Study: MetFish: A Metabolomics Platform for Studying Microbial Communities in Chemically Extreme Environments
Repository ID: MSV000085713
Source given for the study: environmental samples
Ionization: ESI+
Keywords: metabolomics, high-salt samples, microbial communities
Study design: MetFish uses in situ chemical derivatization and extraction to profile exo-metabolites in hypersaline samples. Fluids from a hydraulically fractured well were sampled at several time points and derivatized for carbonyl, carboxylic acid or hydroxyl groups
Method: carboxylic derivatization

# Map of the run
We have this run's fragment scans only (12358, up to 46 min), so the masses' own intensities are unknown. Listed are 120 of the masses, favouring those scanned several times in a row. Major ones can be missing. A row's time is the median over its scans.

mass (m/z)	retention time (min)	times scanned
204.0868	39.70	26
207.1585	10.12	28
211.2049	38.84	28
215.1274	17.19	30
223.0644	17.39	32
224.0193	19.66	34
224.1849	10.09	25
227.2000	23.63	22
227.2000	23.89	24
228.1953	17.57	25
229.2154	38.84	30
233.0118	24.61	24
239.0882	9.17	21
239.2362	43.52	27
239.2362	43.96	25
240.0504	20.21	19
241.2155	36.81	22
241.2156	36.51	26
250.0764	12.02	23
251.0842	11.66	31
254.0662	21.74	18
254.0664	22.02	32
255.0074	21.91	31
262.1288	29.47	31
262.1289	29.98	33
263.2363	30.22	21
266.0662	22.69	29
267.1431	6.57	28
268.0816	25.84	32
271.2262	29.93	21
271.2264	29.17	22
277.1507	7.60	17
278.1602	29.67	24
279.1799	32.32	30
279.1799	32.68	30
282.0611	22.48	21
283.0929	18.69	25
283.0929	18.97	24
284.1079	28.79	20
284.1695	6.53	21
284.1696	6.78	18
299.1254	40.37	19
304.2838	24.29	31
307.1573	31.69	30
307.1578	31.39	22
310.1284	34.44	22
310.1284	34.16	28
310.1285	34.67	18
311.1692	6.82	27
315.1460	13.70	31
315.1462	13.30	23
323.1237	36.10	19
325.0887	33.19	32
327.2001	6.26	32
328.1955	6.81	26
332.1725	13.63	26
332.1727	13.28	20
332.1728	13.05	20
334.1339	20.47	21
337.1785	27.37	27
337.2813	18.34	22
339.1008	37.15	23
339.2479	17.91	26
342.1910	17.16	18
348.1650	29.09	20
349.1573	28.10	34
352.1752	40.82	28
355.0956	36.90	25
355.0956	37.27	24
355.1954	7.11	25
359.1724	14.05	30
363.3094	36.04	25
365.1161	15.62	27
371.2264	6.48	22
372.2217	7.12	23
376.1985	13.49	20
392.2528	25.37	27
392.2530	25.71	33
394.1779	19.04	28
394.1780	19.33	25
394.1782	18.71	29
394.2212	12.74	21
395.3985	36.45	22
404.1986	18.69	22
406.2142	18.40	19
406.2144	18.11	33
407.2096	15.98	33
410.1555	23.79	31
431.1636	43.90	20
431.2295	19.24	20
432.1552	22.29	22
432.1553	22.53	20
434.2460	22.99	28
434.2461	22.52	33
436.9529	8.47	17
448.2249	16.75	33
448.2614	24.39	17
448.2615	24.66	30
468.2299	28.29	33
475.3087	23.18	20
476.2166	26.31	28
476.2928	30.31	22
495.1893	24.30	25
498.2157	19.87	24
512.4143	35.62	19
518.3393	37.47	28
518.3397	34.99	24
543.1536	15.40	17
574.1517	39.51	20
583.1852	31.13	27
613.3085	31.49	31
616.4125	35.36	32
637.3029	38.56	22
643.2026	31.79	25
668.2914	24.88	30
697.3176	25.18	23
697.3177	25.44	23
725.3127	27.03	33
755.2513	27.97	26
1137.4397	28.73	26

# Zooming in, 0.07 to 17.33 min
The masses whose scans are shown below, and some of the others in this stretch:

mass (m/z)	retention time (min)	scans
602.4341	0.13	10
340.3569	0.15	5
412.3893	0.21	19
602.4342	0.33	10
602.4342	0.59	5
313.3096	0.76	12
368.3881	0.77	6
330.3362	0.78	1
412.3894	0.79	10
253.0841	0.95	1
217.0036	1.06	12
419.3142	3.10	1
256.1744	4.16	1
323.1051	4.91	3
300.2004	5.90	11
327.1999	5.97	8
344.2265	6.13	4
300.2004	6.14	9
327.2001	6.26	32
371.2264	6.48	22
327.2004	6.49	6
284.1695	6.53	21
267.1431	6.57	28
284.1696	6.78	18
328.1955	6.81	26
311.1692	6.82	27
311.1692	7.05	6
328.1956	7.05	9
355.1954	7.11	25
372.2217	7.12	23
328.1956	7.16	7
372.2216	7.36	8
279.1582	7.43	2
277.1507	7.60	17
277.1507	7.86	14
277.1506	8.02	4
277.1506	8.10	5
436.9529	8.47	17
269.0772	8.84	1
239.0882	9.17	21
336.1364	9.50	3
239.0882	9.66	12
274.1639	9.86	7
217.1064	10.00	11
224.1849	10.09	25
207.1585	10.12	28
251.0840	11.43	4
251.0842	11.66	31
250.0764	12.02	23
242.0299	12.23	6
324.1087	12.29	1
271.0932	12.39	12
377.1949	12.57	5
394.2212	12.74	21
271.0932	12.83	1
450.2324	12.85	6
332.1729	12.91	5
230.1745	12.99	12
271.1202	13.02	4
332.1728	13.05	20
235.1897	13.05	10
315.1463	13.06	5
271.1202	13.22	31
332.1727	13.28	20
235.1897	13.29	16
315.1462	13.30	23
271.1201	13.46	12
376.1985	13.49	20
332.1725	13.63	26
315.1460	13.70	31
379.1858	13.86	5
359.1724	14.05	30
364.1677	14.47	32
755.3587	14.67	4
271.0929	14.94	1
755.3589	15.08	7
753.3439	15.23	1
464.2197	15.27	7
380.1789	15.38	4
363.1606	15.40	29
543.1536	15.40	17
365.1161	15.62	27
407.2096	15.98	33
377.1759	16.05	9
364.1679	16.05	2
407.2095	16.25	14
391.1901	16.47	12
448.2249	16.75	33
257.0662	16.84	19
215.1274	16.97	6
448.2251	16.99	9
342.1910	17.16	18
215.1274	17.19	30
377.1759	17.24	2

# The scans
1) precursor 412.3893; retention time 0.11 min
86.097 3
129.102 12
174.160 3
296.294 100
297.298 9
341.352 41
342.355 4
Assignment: Tentative composition C24H50N3O2+.

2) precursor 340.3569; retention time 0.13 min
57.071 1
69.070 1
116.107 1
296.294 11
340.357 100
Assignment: Tentative composition C22H46NO+. This scan alone may not settle the call.

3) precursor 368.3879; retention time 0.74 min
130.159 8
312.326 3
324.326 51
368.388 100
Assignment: Tentative composition C24H50NO+.

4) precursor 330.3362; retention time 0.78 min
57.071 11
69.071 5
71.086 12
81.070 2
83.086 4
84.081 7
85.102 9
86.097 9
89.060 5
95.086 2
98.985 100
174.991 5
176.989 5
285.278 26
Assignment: Ion C20H44NO2+, likely [M+NH4]+ of C20H40O2; structure open. Some main peaks are unassigned, so the spectrum may be mixed.

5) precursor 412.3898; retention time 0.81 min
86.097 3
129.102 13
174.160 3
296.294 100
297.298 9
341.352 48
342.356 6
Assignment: Tentative composition C24H50N3O2+.

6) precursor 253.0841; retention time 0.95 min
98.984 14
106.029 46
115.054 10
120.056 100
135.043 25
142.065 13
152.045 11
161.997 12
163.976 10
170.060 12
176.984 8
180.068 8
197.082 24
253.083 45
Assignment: Fragments with one fitting formula: 120.056 C6H6N3+, 115.054 C9H7+. No formula scored well. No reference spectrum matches.

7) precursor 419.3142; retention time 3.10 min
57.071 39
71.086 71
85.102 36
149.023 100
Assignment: Ion C26H43O4+, likely [M+H]+ of C26H42O4; structure open. Class: Benzene and substituted derivatives.
Peaks: 149.023 C8H5O3+ | 85.102 C6H13+ | 71.086 C5H11+ | 57.071 C4H9+

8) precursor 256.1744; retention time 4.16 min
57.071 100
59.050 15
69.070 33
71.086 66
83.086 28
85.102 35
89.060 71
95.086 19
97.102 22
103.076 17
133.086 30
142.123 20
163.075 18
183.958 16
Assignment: Likely pentaethylene glycol, OCCOCCOCCOCCOCCO (C10H22O6, [M+NH4]+). This scan alone may not settle the call.
Peaks: 133.086 C6H13O3+ (*CCOCCOCCO) | 103.076 C5H11O2+ | 97.102 C7H13+ | 95.086 C7H11+ | 89.060 C4H9O2+ (*CCOCCO) | 85.102 C6H13+ | 83.086 C6H11+ | 71.086 C5H11+ | 69.070 C5H9+ | 59.050 C3H7O+ | 57.071 C4H9+
Candidates for C10H22O6 [M+NH4]+, with the chance of each: pentaethylene glycol, OCCOCCOCCOCCOCCO (0.75) | other (0.25)

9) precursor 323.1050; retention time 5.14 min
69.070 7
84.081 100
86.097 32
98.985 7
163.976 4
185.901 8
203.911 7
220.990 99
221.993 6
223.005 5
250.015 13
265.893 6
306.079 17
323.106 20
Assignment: Tentative composition C15H19N2O4S+.
Peaks: 323.106 C15H19N2O4S+ precursor | 306.079 C15H16NO4S+ (loss of NH3) | 86.097 C5H12N+ | 84.081 C5H10N+ | 69.070 C5H9+

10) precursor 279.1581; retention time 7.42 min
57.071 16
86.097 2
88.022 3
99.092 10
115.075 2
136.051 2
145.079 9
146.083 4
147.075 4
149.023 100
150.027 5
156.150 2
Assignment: Ion C16H23O4+, likely [M+H]+ of C16H22O4; structure open. Class: Benzene and substituted derivatives. This scan alone may not settle the call.
Peaks: 149.023 C8H5O3+ (loss of C8H18O) | 57.071 C4H9+
Candidates for C16H22O4 [M+H]+, with the chance of each: Dibutyl phthalate, CCCCOC(=O)c1ccccc1C(=O)OCCCC (0.22) | Diisobutyl phthalate, CC(C)COC(=O)c1ccccc1C(=O)OCC(C)C (0.18) | MEHP, CCCCC(CC)COC(=O)c1ccccc1C(=O)O (0.05) | other (0.55)

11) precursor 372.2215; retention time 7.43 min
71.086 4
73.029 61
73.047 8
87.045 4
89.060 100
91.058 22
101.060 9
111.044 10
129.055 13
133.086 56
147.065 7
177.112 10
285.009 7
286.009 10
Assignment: Ion C15H34NO9+, likely [M+NH4]+ of C15H30O9; structure open. Class: Carboxylic acids and derivatives.
Peaks: 177.112 C8H17O4+ (loss of C7H17NO5) | 147.065 C6H11O4+ | 133.086 C6H13O3+ | 129.055 C6H9O3+ | 111.044 C6H7O2+ | 101.060 C5H9O2+ | 89.060 C4H9O2+ | 87.045 C4H7O2+ | 73.029 C3H5O2+ | 71.086 C5H11+
Candidates for C15H30O9 [M+NH4]+, with the chance of each: O=C(O)CCOCCOCCOCCOCCOCCOCCO (0.25) | O=COCCOCCOCCOCCOCCOCCOCCO (in silico) (0.10) | other (0.65)

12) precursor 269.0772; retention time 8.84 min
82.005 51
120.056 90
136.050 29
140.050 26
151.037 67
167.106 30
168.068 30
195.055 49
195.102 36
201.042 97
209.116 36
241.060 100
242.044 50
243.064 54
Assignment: Fragments with one fitting formula: 120.056 C6H6N3+. Formula candidates: C12H9N6O2+, score 0.35. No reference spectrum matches.

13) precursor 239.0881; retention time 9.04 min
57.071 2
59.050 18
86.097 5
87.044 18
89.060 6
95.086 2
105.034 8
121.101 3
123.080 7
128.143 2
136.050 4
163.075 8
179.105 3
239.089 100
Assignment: Fragments with one fitting formula: 136.050 C6H6N3O+, 123.080 C8H11O+, 95.086 C7H11+, 89.060 C4H9O2+, 87.044 C4H7O2+. No formula scored well. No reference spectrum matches.

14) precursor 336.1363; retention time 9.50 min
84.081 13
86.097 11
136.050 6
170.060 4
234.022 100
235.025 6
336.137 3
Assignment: Fragments with one fitting formula: 136.050 C6H6N3O+, 86.097 C5H12N+, 84.081 C5H10N+. No formula scored well. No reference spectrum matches.

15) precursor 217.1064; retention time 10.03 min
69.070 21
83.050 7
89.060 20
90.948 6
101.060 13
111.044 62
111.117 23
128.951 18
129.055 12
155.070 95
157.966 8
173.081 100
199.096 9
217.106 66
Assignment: [M+H]+ of C10H16O5; best candidate, uncertain: Lactone G (AA-DEG), O=C1CCCCC(=O)OCCOCCO1.
Peaks: 217.106 C10H17O5+ precursor | 199.096 C10H15O4+ (loss of H2O) | 173.081 C8H13O4+ (loss of C2H4O) | 155.070 C8H11O3+ (loss of C2H6O2) | 129.055 C6H9O3+ (loss of C4H8O2) | 111.117 C8H15+ (loss of C2H2O5) | 111.044 C6H7O2+ (loss of C4H10O3) | 101.060 C5H9O2+ (loss of C5H8O3) | 89.060 C4H9O2+ (loss of C6H8O3) | 83.050 C5H7O+ (loss of C5H10O4) | 69.070 C5H9+ (loss of C5H8O5)
Candidates for C10H16O5 [M+H]+, with the chance of each: Lactone G (AA-DEG), O=C1CCCCC(=O)OCCOCCO1 (0.60) | other (0.40)

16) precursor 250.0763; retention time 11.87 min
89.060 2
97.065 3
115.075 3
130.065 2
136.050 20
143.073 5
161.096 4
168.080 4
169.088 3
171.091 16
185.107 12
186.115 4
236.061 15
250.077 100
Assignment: Fragments with one fitting formula: 136.050 C6H6N3O+, 115.075 C6H11O2+, 97.065 C6H9O+, 89.060 C4H9O2+. No formula scored well. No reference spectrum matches.

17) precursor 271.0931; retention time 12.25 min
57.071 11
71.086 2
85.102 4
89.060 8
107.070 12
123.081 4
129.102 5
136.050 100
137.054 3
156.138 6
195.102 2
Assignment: Tentative composition C12H11N6O2+. This ion alone may not settle the call.
Peaks: 136.050 C6H6N3O+ (loss of C6H5N3O)

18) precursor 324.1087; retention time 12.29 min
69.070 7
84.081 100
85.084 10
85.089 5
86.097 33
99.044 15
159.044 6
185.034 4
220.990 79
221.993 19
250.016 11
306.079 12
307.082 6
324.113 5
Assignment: Tentative composition C15H19N2O4S+. What was isolated is the M+1 isotope of that ion.

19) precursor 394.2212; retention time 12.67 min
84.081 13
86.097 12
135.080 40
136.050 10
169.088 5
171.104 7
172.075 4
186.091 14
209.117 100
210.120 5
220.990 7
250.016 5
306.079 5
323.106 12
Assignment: Likely Bisphenol A bis(2,3-dihydroxypropyl) ether, CC(C)(c1ccc(OCC(O)CO)cc1)c1ccc(OCC(O)CO)cc1 or a close isomer (C21H28O6, [M+NH4]+). Class: Benzene and substituted derivatives.
Peaks: 209.117 C12H17O3+ (loss of C9H15NO3) | 186.091 C12H12NO+ | 172.075 C11H10NO+ | 135.080 C9H11O+
Candidates for C21H28O6 [M+NH4]+, with the chance of each: Bisphenol A bis(2,3-dihydroxypropyl) ether, CC(C)(c1ccc(OCC(O)CO)cc1)c1ccc(OCC(O)CO)cc1 (0.43) | other (0.57)

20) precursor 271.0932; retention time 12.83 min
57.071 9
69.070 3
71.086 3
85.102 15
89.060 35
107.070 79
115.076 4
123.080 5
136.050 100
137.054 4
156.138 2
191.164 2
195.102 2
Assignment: Tentative composition C12H11N6O2+. This ion alone may not settle the call.

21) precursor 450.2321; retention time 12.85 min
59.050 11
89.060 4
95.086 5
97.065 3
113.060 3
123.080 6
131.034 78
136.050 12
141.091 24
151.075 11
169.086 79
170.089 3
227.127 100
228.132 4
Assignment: Fragments with one fitting formula: 136.050 C6H6N3O+, 123.080 C8H11O+, 95.086 C7H11+. No formula scored well. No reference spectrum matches.

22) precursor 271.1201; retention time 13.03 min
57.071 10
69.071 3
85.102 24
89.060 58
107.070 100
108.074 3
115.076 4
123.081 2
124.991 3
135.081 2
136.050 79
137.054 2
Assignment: [M+H]+ of C10H22O6S; best candidate, uncertain: 2-(2-hexoxyethoxy)ethyl hydrogen sulfate, CCCCCCOCCOCCOS(=O)(=O)O. Class: Organic sulfuric acids and derivatives. This scan alone may not settle the call.
Peaks: 107.070 C4H11O3+ (loss of C6H12O3S) | 89.060 C4H9O2+ (loss of C6H14O4S) | 85.102 C6H13+ (loss of C4H10O6S) | 57.071 C4H9+
Candidates for C10H22O6S [M+H]+, with the chance of each: 2-(2-hexoxyethoxy)ethyl hydrogen sulfate, CCCCCCOCCOCCOS(=O)(=O)O (0.63) | other (0.37)

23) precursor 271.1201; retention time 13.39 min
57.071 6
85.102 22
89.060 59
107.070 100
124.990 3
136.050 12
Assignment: [M+H]+ of C10H22O6S; best candidate, uncertain: 2-(2-hexoxyethoxy)ethyl hydrogen sulfate, CCCCCCOCCOCCOS(=O)(=O)O. Class: Organic sulfuric acids and derivatives.
Peaks: 107.070 C4H11O3+ (loss of C6H12O3S) | 89.060 C4H9O2+ (loss of C6H14O4S) | 85.102 C6H13+ (loss of C4H10O6S) | 57.071 C4H9+
Candidates for C10H22O6S [M+H]+, with the chance of each: 2-(2-hexoxyethoxy)ethyl hydrogen sulfate, CCCCCCOCCOCCOS(=O)(=O)O (0.69) | other (0.31)

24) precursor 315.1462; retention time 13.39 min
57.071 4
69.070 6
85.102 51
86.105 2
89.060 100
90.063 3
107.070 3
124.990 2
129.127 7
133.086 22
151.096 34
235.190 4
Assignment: [M+H]+ of C12H26O7S; a weak lead is 2-[2-(2-hexoxyethoxy)ethoxy]ethyl hydrogen sulfate, CCCCCCOCCOCCOCCOS(=O)(=O)O or something close to it. Class: Organic sulfuric acids and derivatives.
Peaks: 235.190 C12H27O4+ (loss of SO3) | 151.096 C6H15O4+ (loss of C6H12O3S) | 133.086 C6H13O3+ (loss of C6H14O4S) | 129.127 C8H17O+ (loss of C4H10O6S) | 89.060 C4H9O2+ | 85.102 C6H13+ | 69.070 C5H9+ | 57.071 C4H9+
Candidates for C12H26O7S [M+H]+, with the chance of each: 2-[2-(2-hexoxyethoxy)ethoxy]ethyl hydrogen sulfate, CCCCCCOCCOCCOCCOS(=O)(=O)O (0.43) | other (0.57)

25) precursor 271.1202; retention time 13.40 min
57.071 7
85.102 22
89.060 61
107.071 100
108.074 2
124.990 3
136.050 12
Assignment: [M+H]+ of C10H22O6S; best candidate, uncertain: 2-(2-hexoxyethoxy)ethyl hydrogen sulfate, CCCCCCOCCOCCOS(=O)(=O)O. Class: Organic sulfuric acids and derivatives.
Peaks: 107.071 C4H11O3+ (loss of C6H12O3S) | 89.060 C4H9O2+ (loss of C6H14O4S) | 85.102 C6H13+ (loss of C4H10O6S) | 57.071 C4H9+
Candidates for C10H22O6S [M+H]+, with the chance of each: 2-(2-hexoxyethoxy)ethyl hydrogen sulfate, CCCCCCOCCOCCOS(=O)(=O)O (0.69) | other (0.31)

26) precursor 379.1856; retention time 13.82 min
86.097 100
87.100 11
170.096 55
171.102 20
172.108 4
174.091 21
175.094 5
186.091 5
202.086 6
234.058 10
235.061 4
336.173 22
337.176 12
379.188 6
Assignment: Ion C19H28N3O3S+, likely [M+H]+ of C19H27N3O3S; structure open. What was isolated is the M+1 isotope of that ion.

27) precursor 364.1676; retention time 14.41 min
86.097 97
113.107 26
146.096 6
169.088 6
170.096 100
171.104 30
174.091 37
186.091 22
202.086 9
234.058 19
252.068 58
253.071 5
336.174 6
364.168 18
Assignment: [M+H]+ of C18H25N3O3S; a weak lead is CN(C)c1cccc2c(S(=O)(=O)NCCCCCC(N)=O)cccc12 or something close to it. Class: Naphthalenes.
Peaks: 364.168 C18H26N3O3S+ precursor | 336.174 C17H26N3O2S+ (loss of CO) | 202.086 C12H12NO2+ (loss of C6H14N2OS) | 186.091 C12H12NO+ (loss of C6H14N2O2S) | 174.091 C11H12NO+ (loss of C7H14N2O2S) | 171.104 C12H13N+• | 170.096 C12H12N+ (loss of C6H14N2O3S) | 146.096 C10H12N+ | 113.107 C6H13N2+ | 86.097 C5H12N+

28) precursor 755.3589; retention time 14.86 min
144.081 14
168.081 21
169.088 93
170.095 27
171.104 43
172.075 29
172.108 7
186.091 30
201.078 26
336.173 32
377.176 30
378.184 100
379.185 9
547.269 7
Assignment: Tentative composition C38H55N6O6S2+.
Peaks: 186.091 C12H12NO+ | 172.075 C11H10NO+ | 171.104 C12H13N+• | 169.088 C12H11N+• | 144.081 C10H10N+

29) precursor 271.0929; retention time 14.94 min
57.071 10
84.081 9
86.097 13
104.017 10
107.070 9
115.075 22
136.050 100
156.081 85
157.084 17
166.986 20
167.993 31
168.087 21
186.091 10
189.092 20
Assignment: The ion at 136.050 would be the monomer if this is a proton-bound dimer. Fragments with one fitting formula: 136.050 C6H6N3O+, 115.075 C6H11O2+, 107.070 C4H11O3+, 86.097 C5H12N+, 84.081 C5H10N+. No formula scored well. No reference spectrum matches.

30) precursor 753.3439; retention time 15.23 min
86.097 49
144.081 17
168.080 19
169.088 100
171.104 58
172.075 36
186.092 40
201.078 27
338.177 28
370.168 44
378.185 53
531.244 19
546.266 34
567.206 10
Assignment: Fragments with one fitting formula: 86.097 C5H12N+. No formula scored well. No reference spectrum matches.

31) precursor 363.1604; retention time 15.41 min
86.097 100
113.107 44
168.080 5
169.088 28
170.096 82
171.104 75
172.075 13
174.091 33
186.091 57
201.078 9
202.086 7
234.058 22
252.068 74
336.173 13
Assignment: Fragments with one fitting formula: 113.107 C6H13N2+, 86.097 C5H12N+. No formula scored well. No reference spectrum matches.

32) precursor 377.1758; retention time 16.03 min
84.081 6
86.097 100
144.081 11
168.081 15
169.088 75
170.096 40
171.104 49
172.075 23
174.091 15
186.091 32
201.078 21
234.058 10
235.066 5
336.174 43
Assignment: Fragments with one fitting formula: 86.097 C5H12N+, 84.081 C5H10N+. Formula candidates: C22H22FN4O+, score 0.12. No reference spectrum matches.

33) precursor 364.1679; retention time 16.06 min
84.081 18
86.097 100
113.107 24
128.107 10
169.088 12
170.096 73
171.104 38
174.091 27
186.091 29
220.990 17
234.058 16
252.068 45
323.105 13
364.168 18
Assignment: [M+H]+ of C18H25N3O3S; a weak lead is CN(C)c1cccc2c(S(=O)(=O)NCCCCCC(N)=O)cccc12 or something close to it. Class: Naphthalenes.
Peaks: 364.168 C18H26N3O3S+ precursor | 234.058 C12H12NO2S+ (loss of C6H14N2O) | 186.091 C12H12NO+ (loss of C6H14N2O2S) | 174.091 C11H12NO+ (loss of C7H14N2O2S) | 171.104 C12H13N+• | 170.096 C12H12N+ (loss of C6H14N2O3S) | 169.088 C12H11N+• | 128.107 C7H14NO+ | 113.107 C6H13N2+ | 86.097 C5H12N+ | 84.081 C5H10N+

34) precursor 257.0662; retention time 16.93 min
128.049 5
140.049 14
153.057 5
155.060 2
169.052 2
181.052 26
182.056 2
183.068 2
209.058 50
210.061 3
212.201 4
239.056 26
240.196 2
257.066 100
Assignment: Ion C12H9N4O3+, likely [M+H]+ of C12H8N4O3; structure open.
Peaks: 257.066 C12H9N4O3+ precursor | 239.056 C12H7N4O2+ (loss of H2O) | 169.052 C9H5N4+ (loss of C3H4O3) | 153.057 C11H7N+• | 140.049 C10H6N+ (loss of C2H3N3O3) | 128.049 C9H6N+ (loss of C3H3N3O3)

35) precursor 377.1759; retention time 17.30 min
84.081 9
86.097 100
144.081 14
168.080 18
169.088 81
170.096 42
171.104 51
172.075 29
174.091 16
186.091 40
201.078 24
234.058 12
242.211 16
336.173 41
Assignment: Fragments with one fitting formula: 86.097 C5H12N+, 84.081 C5H10N+. No formula scored well. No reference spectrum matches.

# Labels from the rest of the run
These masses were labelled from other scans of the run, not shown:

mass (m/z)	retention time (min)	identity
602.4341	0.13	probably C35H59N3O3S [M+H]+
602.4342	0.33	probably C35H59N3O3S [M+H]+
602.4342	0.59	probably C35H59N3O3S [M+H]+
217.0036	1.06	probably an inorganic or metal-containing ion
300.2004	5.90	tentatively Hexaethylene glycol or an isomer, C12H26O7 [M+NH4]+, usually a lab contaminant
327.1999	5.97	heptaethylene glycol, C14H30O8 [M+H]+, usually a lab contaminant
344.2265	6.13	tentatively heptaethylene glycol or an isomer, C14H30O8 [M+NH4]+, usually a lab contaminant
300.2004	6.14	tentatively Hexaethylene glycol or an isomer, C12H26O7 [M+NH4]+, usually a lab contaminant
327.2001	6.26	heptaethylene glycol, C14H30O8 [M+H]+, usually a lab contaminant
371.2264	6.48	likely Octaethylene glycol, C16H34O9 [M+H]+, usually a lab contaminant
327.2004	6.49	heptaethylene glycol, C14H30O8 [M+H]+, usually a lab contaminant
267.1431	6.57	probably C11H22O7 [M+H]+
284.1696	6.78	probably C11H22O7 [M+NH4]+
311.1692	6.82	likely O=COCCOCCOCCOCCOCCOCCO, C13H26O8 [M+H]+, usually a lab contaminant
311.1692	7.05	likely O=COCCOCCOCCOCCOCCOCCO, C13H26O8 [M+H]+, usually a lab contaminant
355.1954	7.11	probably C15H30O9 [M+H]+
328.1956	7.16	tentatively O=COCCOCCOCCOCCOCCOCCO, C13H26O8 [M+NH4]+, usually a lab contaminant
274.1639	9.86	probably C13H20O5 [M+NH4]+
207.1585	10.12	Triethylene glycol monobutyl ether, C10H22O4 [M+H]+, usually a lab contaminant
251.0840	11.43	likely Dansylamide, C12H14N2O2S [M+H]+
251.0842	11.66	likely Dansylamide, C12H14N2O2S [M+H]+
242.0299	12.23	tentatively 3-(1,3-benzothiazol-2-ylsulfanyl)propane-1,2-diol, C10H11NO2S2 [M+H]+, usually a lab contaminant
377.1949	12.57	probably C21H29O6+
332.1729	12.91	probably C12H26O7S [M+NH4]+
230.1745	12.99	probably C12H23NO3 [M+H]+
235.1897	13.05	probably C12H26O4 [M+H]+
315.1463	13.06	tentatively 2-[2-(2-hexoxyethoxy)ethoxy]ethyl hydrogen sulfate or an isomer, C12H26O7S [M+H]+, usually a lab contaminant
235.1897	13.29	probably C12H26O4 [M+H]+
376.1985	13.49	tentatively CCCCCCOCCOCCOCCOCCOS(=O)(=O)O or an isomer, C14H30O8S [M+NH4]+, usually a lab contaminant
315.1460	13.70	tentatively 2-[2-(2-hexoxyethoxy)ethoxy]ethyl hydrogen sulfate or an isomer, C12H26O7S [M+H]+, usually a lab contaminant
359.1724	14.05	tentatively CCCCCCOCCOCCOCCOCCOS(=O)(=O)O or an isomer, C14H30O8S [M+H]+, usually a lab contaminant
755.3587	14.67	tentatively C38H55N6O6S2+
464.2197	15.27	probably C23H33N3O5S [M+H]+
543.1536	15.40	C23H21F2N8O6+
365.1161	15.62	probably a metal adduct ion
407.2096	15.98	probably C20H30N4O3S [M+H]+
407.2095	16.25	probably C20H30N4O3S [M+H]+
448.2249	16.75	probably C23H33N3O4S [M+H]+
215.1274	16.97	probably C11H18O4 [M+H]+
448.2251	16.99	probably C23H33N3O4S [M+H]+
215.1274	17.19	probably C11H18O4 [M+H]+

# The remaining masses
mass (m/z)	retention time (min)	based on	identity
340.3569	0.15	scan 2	tentatively C22H46NO+
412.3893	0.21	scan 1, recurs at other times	tentatively C24H50N3O2+ (perhaps background, or a peak's tail)
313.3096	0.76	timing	probably [M+H]+ of the molecule that gives 330.3362 (C20H40O2)
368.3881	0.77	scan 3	tentatively C24H50NO+
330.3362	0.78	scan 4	probably C20H40O2 [M+NH4]+ (the spectrum may be mixed)
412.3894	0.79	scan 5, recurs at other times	tentatively C24H50N3O2+ (perhaps background, or a peak's tail)
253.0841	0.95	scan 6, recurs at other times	no label (perhaps background, or a peak's tail)
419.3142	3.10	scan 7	probably C26H42O4 [M+H]+
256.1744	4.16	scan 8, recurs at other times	likely pentaethylene glycol, C10H22O6 [M+NH4]+, usually a lab contaminant (perhaps background, or a peak's tail)
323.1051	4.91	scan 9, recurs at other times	tentatively C15H19N2O4S+ (perhaps background, or a peak's tail)
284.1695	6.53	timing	probably [M+NH4]+ of the molecule that gives 267.1431 (C11H22O7)
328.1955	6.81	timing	probably [M+NH4]+ of the molecule that gives 311.1692 (likely O=COCCOCCOCCOCCOCCOCCO), usually a lab contaminant
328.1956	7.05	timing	probably [M+NH4]+ of the molecule that gives 311.1692 (likely O=COCCOCCOCCOCCOCCOCCO), usually a lab contaminant
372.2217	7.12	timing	probably [M+NH4]+ of the molecule that gives 355.1954 (C15H30O9)
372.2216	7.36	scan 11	probably C15H30O9 [M+NH4]+
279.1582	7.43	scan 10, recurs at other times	probably C16H22O4 [M+H]+ (perhaps background, or a peak's tail)
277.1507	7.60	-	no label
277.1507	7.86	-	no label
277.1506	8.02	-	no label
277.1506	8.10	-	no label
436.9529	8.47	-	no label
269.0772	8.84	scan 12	no label
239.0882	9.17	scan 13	no label
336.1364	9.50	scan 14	no label
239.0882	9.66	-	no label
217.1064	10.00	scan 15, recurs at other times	tentatively Lactone G (AA-DEG), C10H16O5 [M+H]+, usually a lab contaminant (perhaps background, or a peak's tail)
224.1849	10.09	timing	probably [M+NH4]+ of the molecule that gives 207.1585 (Triethylene glycol monobutyl ether), usually a lab contaminant
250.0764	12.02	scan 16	no label
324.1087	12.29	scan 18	perhaps an isotope peak of C15H19N2O4S+
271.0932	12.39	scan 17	tentatively C12H11N6O2+
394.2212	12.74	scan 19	likely Bisphenol A bis(2,3-dihydroxypropyl) ether or an isomer, C21H28O6 [M+NH4]+, usually a lab contaminant
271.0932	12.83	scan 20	tentatively C12H11N6O2+
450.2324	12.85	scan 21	no label
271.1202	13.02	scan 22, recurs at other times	tentatively 2-(2-hexoxyethoxy)ethyl hydrogen sulfate, C10H22O6S [M+H]+ (perhaps background, or a peak's tail)
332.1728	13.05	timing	probably [M+NH4]+ of the molecule that gives 315.1463 (C12H26O7S), usually a lab contaminant
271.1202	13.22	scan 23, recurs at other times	tentatively 2-(2-hexoxyethoxy)ethyl hydrogen sulfate, C10H22O6S [M+H]+ (perhaps background, or a peak's tail)
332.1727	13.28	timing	probably [M+NH4]+ of the molecule that gives 315.1462 (C12H26O7S), usually a lab contaminant
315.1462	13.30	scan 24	tentatively 2-[2-(2-hexoxyethoxy)ethoxy]ethyl hydrogen sulfate or an isomer, C12H26O7S [M+H]+, usually a lab contaminant
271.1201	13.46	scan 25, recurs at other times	tentatively 2-(2-hexoxyethoxy)ethyl hydrogen sulfate, C10H22O6S [M+H]+ (perhaps background, or a peak's tail)
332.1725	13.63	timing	probably [M+NH4]+ of the molecule that gives 315.1460 (C12H26O7S), usually a lab contaminant
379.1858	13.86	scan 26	perhaps an isotope peak of C19H28N3O3S+
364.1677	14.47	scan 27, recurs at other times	tentatively CN(C)c1cccc2c(S(=O)(=O)NCCCCCC(N)=O)cccc12 or an isomer, C18H25N3O3S [M+H]+ (perhaps background, or a peak's tail)
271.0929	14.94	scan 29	no label
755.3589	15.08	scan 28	tentatively C38H55N6O6S2+
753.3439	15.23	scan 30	no label
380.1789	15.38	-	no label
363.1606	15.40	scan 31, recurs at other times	no label (perhaps background, or a peak's tail)
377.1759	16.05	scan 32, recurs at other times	no label (perhaps background, or a peak's tail)
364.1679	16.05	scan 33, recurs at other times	tentatively CN(C)c1cccc2c(S(=O)(=O)NCCCCCC(N)=O)cccc12 or an isomer, C18H25N3O3S [M+H]+ (perhaps background, or a peak's tail)
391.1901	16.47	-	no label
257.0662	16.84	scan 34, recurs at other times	probably C12H8N4O3 [M+H]+ (perhaps background, or a peak's tail)
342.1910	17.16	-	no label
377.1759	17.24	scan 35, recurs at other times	no label (perhaps background, or a peak's tail)

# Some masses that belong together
- At 0.78 min, 2 masses probably come from one molecule, C20H40O2: 330.3362 [M+NH4]+ and 313.3096 [M+H]+.
- At 6.57 min, 2 masses probably come from one molecule, C11H22O7: 267.1431 [M+H]+ and 284.1695 [M+NH4]+.
- At 6.82 min, 2 masses probably come from one molecule, likely O=COCCOCCOCCOCCOCCOCCO (C13H26O8), usually a lab contaminant: 311.1692 [M+H]+ and 328.1955 [M+NH4]+.
- At 7.05 min, 2 masses probably come from one molecule, likely O=COCCOCCOCCOCCOCCOCCO (C13H26O8), usually a lab contaminant: 311.1692 [M+H]+ and 328.1956 [M+NH4]+.
- At 7.11 min, 2 masses probably come from one molecule, C15H30O9: 355.1954 [M+H]+ and 372.2217 [M+NH4]+.
- At 10.12 min, 2 masses probably come from one molecule, Triethylene glycol monobutyl ether (C10H22O4), usually a lab contaminant: 207.1585 [M+H]+ and 224.1849 [M+NH4]+.
- At 13.06 min, 2 masses probably come from one molecule, tentatively 2-[2-(2-hexoxyethoxy)ethoxy]ethyl hydrogen sulfate or an isomer (C12H26O7S), usually a lab contaminant: 315.1463 [M+H]+ and 332.1728 [M+NH4]+.
- At 13.30 min, 2 masses probably come from one molecule, tentatively 2-[2-(2-hexoxyethoxy)ethoxy]ethyl hydrogen sulfate or an isomer (C12H26O7S), usually a lab contaminant: 315.1462 [M+H]+ and 332.1727 [M+NH4]+.
- At 13.70 min, 2 masses probably come from one molecule, tentatively 2-[2-(2-hexoxyethoxy)ethoxy]ethyl hydrogen sulfate or an isomer (C12H26O7S), usually a lab contaminant: 315.1460 [M+H]+ and 332.1725 [M+NH4]+.